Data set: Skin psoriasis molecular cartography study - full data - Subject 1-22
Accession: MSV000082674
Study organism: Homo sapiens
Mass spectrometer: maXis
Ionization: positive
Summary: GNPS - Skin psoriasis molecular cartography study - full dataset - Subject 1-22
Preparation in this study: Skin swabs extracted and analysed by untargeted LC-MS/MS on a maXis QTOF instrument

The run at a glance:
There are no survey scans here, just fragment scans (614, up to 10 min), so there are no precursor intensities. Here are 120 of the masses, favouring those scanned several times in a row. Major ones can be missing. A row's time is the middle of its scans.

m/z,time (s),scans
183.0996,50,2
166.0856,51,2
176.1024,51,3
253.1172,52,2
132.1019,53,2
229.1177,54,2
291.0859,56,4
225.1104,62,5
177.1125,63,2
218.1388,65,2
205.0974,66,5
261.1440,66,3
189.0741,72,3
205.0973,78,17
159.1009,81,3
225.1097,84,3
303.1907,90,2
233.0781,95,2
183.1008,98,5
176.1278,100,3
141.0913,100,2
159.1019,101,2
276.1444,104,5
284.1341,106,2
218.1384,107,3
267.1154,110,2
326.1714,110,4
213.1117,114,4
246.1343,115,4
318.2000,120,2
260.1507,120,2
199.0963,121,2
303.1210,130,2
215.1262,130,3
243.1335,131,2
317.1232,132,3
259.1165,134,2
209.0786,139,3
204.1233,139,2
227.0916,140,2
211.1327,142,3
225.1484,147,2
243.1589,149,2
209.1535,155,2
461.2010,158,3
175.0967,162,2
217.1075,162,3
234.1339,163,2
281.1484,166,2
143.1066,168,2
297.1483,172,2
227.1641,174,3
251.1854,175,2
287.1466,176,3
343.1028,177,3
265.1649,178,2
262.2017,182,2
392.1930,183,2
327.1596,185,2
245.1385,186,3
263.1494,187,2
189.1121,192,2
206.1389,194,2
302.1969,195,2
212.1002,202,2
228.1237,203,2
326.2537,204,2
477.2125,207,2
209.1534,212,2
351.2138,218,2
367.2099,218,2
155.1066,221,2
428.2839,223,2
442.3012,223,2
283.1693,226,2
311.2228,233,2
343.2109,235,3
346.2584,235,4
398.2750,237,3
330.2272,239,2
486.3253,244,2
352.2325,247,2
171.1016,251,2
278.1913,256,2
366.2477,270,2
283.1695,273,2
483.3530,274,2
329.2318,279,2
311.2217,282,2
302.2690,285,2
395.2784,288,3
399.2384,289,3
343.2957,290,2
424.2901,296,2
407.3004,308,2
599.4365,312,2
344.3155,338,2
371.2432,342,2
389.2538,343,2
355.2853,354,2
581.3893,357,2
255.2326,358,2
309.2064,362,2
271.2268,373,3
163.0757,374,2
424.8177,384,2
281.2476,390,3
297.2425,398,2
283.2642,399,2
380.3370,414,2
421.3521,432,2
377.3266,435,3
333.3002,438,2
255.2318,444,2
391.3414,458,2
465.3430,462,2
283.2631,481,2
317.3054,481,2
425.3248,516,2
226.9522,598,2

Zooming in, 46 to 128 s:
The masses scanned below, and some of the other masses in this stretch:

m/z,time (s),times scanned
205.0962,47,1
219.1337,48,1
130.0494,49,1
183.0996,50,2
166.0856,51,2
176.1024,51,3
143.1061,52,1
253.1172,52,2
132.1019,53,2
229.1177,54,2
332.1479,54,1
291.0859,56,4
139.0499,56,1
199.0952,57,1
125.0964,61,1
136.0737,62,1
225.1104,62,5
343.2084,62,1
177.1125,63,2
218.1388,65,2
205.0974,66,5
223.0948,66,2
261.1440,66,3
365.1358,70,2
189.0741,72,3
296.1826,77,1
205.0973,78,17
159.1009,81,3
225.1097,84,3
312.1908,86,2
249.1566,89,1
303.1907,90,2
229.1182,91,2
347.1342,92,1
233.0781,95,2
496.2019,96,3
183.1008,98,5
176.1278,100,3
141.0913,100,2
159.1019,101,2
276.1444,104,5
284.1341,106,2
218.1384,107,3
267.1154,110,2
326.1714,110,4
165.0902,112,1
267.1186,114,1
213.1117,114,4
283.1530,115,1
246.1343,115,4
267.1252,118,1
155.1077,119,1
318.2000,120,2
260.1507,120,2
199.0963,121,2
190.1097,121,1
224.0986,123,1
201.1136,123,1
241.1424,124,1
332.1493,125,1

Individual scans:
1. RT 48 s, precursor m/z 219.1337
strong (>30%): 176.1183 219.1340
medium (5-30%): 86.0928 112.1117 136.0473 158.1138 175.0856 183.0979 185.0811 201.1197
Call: By mass alone: 112.1117 C7H14N+.

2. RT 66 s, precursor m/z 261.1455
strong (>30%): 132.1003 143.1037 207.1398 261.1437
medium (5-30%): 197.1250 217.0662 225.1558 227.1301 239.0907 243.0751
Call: Ion formula probably C11H21N2O5+. This scan alone may not settle the call.

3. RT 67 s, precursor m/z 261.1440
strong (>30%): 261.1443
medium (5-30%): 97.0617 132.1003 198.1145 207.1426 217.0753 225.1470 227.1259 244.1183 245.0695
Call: Ion formula C11H21N2O5+; adduct and structure open. This scan alone may not settle the call.

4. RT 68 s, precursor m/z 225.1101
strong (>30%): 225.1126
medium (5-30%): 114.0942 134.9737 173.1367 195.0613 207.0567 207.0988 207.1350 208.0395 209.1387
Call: Neutral losses: H2O to 207.0988.

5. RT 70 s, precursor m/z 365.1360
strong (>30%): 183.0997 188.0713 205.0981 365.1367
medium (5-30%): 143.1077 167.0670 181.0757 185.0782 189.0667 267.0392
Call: Ion formula C20H22NaO5+; adduct and structure open. This ion alone may not settle the call. Estimated probability 0.95.
Peaks:
  143.1077 C8H15O2+
  167.0670 C7H12NaO3+
  183.0997 C8H16NaO3+
  185.0782 C7H14NaO4+
  365.1367 C20H22NaO5+ (precursor)

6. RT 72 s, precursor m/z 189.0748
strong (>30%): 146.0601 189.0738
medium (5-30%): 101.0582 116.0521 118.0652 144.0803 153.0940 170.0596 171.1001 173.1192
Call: No confident match or formula.

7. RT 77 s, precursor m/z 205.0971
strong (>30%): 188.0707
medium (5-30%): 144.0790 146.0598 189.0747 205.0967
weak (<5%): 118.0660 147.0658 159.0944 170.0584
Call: Likely Tryptophan, NC(Cc1c[nH]c2ccccc12)C(=O)O (C11H12N2O2, [M+H]+). Estimated probability 0.84.
Ranked candidates for C11H12N2O2 [M+H]+:
  Tryptophan, NC(Cc1c[nH]c2ccccc12)C(=O)O, p=84%
  none of these, p=16%
Peaks:
  118.0660 C8H8N+ from *c1c[nH]c2ccccc12
  146.0598 C9H8NO+ loss of C2H5NO
  188.0707 C11H10NO2+ loss of NH3
  205.0967 C11H13N2O2+ (precursor)

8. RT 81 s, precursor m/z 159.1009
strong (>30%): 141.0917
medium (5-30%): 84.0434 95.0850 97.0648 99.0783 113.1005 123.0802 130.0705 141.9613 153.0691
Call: Neutral losses: 2 H2O to 123.0802, CH2O2 + H2O to 95.0850. By mass alone: 141.0917 C8H13O2+, 95.0850 C7H11+.

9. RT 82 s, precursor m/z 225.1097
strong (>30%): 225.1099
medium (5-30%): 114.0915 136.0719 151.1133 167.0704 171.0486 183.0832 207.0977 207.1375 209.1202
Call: Unknown.

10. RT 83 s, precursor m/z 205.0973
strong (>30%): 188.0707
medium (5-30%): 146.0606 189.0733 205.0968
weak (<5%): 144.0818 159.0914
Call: Likely Tryptophan, NC(Cc1c[nH]c2ccccc12)C(=O)O (C11H12N2O2, [M+H]+). Estimated probability 0.84.
Ranked candidates for C11H12N2O2 [M+H]+:
  Tryptophan, NC(Cc1c[nH]c2ccccc12)C(=O)O, p=84%
  none of these, p=16%
Peaks:
  146.0606 C9H8NO+ loss of C2H5NO
  188.0707 C11H10NO2+ loss of NH3
  205.0968 C11H13N2O2+ (precursor)

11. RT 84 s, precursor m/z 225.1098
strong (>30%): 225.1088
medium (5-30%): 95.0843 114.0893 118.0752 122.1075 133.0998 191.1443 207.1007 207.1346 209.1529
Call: Ion formula probably C10H18NaO4+. This scan alone may not settle the call.

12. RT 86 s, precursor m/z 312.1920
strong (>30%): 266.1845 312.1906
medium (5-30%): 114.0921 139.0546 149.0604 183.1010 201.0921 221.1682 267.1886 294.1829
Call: Ion formula probably C15H26N3O4+. Estimated probability 0.56.
Peaks:
  114.0921 C6H12NO+
  139.0546 C11H7+
  149.0604 C9H9O2+
  183.1010 C10H15O3+
  201.0921 C13H13O2+
  266.1845 C14H24N3O2+ loss of CH2O2
  294.1829 C15H24N3O3+ loss of H2O
  312.1906 C15H26N3O4+ (precursor)

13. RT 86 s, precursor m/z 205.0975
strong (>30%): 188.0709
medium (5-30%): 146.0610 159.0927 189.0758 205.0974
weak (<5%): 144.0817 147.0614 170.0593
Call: Likely Tryptophan, NC(Cc1c[nH]c2ccccc12)C(=O)O (C11H12N2O2, [M+H]+). Estimated probability 0.84. Class: Indoles and derivatives.
Ranked candidates for C11H12N2O2 [M+H]+:
  Tryptophan, NC(Cc1c[nH]c2ccccc12)C(=O)O, p=84%
  none of these, p=16%
Peaks:
  144.0817 C10H10N+ loss of CH3NO2
  146.0610 C9H8NO+ loss of C2H5NO
  159.0927 C10H11N2+ tryptophan immonium
  188.0709 C11H10NO2+ loss of NH3
  205.0974 C11H13N2O2+ (precursor)

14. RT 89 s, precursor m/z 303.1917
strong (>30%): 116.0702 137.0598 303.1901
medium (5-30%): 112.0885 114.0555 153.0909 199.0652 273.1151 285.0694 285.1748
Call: By mass alone: 116.0702 C5H10NO2+, 114.0555 C5H8NO2+. Formula candidates: C14H27N2O5+, score 0.33.

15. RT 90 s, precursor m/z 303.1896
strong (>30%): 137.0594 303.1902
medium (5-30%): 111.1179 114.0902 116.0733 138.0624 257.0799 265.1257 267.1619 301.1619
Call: By mass alone: 111.1179 C8H15+. Formula candidates: C14H27N2O5+, score 0.28.

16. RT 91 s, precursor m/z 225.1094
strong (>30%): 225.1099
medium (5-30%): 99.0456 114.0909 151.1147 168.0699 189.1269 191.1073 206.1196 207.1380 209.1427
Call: Ion formula probably C10H18NaO4+. This scan alone may not settle the call.

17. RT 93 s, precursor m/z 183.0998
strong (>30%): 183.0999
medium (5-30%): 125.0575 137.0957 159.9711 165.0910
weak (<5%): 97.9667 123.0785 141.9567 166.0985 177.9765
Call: Ion formula probably C10H15O3+. This scan alone may not settle the call.

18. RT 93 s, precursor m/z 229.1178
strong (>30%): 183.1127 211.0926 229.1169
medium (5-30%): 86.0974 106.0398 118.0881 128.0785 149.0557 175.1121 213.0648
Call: Ion formula probably C10H17N2O4+.

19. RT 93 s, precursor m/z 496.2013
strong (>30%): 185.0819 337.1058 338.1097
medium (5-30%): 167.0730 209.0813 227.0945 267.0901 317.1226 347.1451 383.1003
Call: Ion formula probably C20H34NO13+. Estimated probability 0.57.
Peaks:
  167.0730 C12H9N+•
  185.0819 C9H13O4+
  209.0813 C11H13O4+
  317.1226 C14H21O8+

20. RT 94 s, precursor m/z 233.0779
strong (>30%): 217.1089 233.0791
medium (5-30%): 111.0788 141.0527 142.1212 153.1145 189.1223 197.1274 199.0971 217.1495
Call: Ion formula probably C11H14NaO4+. This ion alone may not settle the call.

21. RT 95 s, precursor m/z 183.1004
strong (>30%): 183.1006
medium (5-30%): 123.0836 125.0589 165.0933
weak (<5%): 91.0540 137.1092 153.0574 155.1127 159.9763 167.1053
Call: Ion formula C10H15O3+; adduct and structure open. This scan alone may not settle the call.

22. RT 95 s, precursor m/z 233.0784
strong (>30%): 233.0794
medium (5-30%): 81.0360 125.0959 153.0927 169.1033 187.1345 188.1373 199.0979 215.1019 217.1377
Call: Ion formula probably C11H14NaO4+.

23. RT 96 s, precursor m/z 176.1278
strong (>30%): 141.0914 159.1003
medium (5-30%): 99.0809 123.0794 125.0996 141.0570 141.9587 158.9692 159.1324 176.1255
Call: Likely formula C8H14O3 ([M+NH4]+, ion C8H18NO3+). This scan alone may not settle the call. Estimated probability 0.86.
Peaks:
  99.0809 C6H11O+ loss of C2H7NO2
  123.0794 C8H11O+ loss of 2 H2O + NH3
  141.0914 C8H13O2+ loss of H2O + NH3
  159.1003 C8H15O3+ loss of NH3

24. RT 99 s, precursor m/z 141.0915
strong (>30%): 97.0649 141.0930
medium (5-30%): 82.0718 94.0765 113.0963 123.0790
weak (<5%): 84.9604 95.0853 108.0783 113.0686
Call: Appears at about the same time as scan 23, and together they fit one molecule, C8H14O3, as [M+NH4]+ there and [M+H-H2O]+ here. Going by this scan only: Neutral losses: CO to 113.0963. By mass alone: 95.0853 C7H11+.

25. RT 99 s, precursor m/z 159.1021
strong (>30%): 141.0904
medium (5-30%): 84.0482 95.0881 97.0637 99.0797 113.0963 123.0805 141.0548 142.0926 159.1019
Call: Appears at about the same time as scan 23, and together they fit one molecule, C8H14O3, as [M+NH4]+ there and [M+H]+ here. The ion is then C8H15O3+.
Peaks:
  97.0637 C6H9O+ loss of C2H6O2
  99.0797 C6H11O+ loss of C2H4O2
  113.0963 C7H13O+ loss of CH2O2
  123.0805 C8H11O+ loss of 2 H2O
  141.0904 C8H13O2+ loss of H2O
  159.1019 C8H15O3+ (precursor)

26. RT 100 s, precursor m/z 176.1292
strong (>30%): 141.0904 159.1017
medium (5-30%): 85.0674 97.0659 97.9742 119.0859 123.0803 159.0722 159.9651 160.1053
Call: Likely formula C8H14O3 ([M+NH4]+, ion C8H18NO3+). This scan alone may not settle the call. Estimated probability 0.74.
Peaks:
  97.0659 C6H9O+
  123.0803 C8H11O+ loss of 2 H2O + NH3
  141.0904 C8H13O2+ loss of H2O + NH3
  159.1017 C8H15O3+ loss of NH3

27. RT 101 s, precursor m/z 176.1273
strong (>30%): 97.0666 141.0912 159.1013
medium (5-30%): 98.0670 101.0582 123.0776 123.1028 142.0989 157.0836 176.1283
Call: Likely formula C8H14O3 ([M+NH4]+, ion C8H18NO3+). This scan alone may not settle the call. Estimated probability 0.78.
Peaks:
  141.0912 C8H13O2+ loss of H2O + NH3
  159.1013 C8H15O3+ loss of NH3
  176.1283 C8H18NO3+ (precursor)

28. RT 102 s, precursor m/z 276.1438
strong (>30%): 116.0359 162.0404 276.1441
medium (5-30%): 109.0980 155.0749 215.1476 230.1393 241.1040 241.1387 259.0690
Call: Ion formula probably C12H22NO6+. The call may need more than this one scan. Estimated probability 0.72.
Peaks:
  162.0404 C5H8NO5+
  230.1393 C11H20NO4+ loss of CH2O2
  276.1441 C12H22NO6+ (precursor)

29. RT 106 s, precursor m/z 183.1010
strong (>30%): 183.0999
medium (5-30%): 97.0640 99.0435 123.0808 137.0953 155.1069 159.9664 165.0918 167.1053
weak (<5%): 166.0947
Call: Ion formula C10H15O3+; adduct and structure open.

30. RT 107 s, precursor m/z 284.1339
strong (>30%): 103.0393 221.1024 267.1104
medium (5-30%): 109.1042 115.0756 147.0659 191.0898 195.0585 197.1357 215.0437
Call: Ion formula probably C11H18N5O4+. This scan alone may not settle the call. Estimated probability 0.75.
Peaks:
  103.0393 C4H7O3+
  115.0756 C6H11O2+
  221.1024 C10H13N4O2+ loss of CH5NO2
  267.1104 C11H15N4O4+ loss of NH3

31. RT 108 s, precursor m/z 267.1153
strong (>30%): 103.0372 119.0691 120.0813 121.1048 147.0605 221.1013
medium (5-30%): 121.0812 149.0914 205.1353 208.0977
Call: By mass alone: 120.0813 C8H10N+. Often a marker: 120.0813 (phenylalanine immonium); isomers are possible.

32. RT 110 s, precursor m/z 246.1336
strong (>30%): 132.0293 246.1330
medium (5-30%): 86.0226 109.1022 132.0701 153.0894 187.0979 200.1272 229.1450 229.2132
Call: Likely formula C11H19NO5 ([M+H]+, ion C11H20NO5+). Estimated probability 0.77.
Peaks:
  86.0226 C3H4NO2+
  109.1022 C8H13+
  132.0293 C4H6NO4+
  200.1272 C10H18NO3+ loss of CH2O2
  246.1330 C11H20NO5+ (precursor)

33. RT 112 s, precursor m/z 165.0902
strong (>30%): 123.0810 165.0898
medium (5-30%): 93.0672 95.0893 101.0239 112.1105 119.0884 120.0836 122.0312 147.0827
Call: Likely formula C10H12O2 ([M+H]+, ion C10H13O2+).

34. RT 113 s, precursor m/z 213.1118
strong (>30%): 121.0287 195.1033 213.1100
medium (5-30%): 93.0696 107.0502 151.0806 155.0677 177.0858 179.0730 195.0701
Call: By mass alone: 107.0502 C7H7O+, 93.0696 C7H9+.

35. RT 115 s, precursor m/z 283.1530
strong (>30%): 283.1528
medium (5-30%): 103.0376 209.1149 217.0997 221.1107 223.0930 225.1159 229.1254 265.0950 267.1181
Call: Ion formula probably C15H23O5+. This scan alone may not settle the call.

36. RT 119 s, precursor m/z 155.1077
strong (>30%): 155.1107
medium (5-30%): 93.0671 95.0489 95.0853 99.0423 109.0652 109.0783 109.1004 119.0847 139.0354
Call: Neutral losses: C2H6O to 109.0652. By mass alone: 95.0853 C7H11+.

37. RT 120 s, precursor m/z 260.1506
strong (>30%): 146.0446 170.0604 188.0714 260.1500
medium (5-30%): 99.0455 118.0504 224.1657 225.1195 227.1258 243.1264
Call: By mass alone: 118.0504 C4H8NO3+.

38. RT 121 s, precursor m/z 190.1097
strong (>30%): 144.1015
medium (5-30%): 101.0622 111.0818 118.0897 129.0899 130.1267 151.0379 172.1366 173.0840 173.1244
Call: No annotation.

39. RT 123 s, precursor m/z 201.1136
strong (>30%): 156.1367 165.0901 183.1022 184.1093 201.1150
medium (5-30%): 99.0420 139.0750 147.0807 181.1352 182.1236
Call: Ion formula C10H17O4+; adduct and structure open. This scan alone may not settle the call. Much of the strong signal is not assigned to this ion.

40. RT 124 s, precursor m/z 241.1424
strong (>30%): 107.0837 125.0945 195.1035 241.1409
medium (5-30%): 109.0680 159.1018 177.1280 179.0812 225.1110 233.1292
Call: Unknown.

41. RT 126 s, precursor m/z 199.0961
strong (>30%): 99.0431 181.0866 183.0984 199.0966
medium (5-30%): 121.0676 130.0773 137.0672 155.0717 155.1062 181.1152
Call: Likely formula C10H14O4 ([M+H]+, ion C10H15O4+).

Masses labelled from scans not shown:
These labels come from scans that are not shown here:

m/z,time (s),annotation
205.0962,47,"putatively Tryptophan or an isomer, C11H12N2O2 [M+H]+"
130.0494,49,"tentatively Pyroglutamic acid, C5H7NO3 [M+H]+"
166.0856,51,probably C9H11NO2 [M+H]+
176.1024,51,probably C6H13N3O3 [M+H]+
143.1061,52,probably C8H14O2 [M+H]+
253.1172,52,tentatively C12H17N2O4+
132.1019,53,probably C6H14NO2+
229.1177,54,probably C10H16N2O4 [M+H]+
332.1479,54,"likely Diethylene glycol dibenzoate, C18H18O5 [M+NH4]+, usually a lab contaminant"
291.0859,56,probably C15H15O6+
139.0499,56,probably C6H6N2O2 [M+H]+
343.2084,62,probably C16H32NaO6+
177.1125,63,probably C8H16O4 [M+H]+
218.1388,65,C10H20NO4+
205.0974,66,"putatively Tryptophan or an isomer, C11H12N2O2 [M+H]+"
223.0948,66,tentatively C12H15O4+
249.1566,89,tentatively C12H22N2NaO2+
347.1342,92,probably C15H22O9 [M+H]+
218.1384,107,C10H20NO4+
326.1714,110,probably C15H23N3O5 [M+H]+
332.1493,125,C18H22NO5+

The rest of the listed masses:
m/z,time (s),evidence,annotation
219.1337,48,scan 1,not assigned
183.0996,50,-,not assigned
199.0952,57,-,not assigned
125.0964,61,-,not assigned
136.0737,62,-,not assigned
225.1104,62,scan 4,not assigned
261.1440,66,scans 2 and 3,tentatively C11H21N2O5+
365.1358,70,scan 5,probably C20H22NaO5+
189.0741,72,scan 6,not assigned
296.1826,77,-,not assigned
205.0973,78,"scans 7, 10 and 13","likely Tryptophan, C11H12N2O2 [M+H]+"
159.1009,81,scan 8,not assigned
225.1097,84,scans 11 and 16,tentatively C10H18NaO4+
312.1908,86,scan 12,tentatively C15H26N3O4+
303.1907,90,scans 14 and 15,not assigned
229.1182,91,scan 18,tentatively C10H17N2O4+
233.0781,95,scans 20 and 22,tentatively C11H14NaO4+
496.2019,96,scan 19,tentatively C20H34NO13+
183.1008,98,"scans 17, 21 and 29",tentatively C10H15O3+
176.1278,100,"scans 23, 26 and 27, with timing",probably [M+NH4]+ of the molecule that gives 159.1019 (C8H14O3)
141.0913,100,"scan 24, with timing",probably [M+H-H2O]+ of the molecule that gives 159.1019 (C8H14O3)
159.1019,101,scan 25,probably C8H14O3 [M+H]+
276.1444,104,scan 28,tentatively C12H22NO6+
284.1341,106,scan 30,tentatively C11H18N5O4+
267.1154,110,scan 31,not assigned
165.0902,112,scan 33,probably C10H12O2 [M+H]+
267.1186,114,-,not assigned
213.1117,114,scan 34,not assigned
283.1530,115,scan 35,tentatively C15H23O5+
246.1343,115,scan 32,probably C11H19NO5 [M+H]+
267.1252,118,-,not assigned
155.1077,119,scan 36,not assigned
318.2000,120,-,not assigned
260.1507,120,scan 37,not assigned
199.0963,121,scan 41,probably C10H14O4 [M+H]+
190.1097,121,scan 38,not assigned
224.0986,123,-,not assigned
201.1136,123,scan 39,probably C10H17O4+ (the spectrum may be mixed)
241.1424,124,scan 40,not assigned

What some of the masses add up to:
- At 101 s, 3 masses probably come from one molecule, C8H14O3: 159.1019 [M+H]+, 176.1278 [M+NH4]+ and 141.0913 [M+H-H2O]+.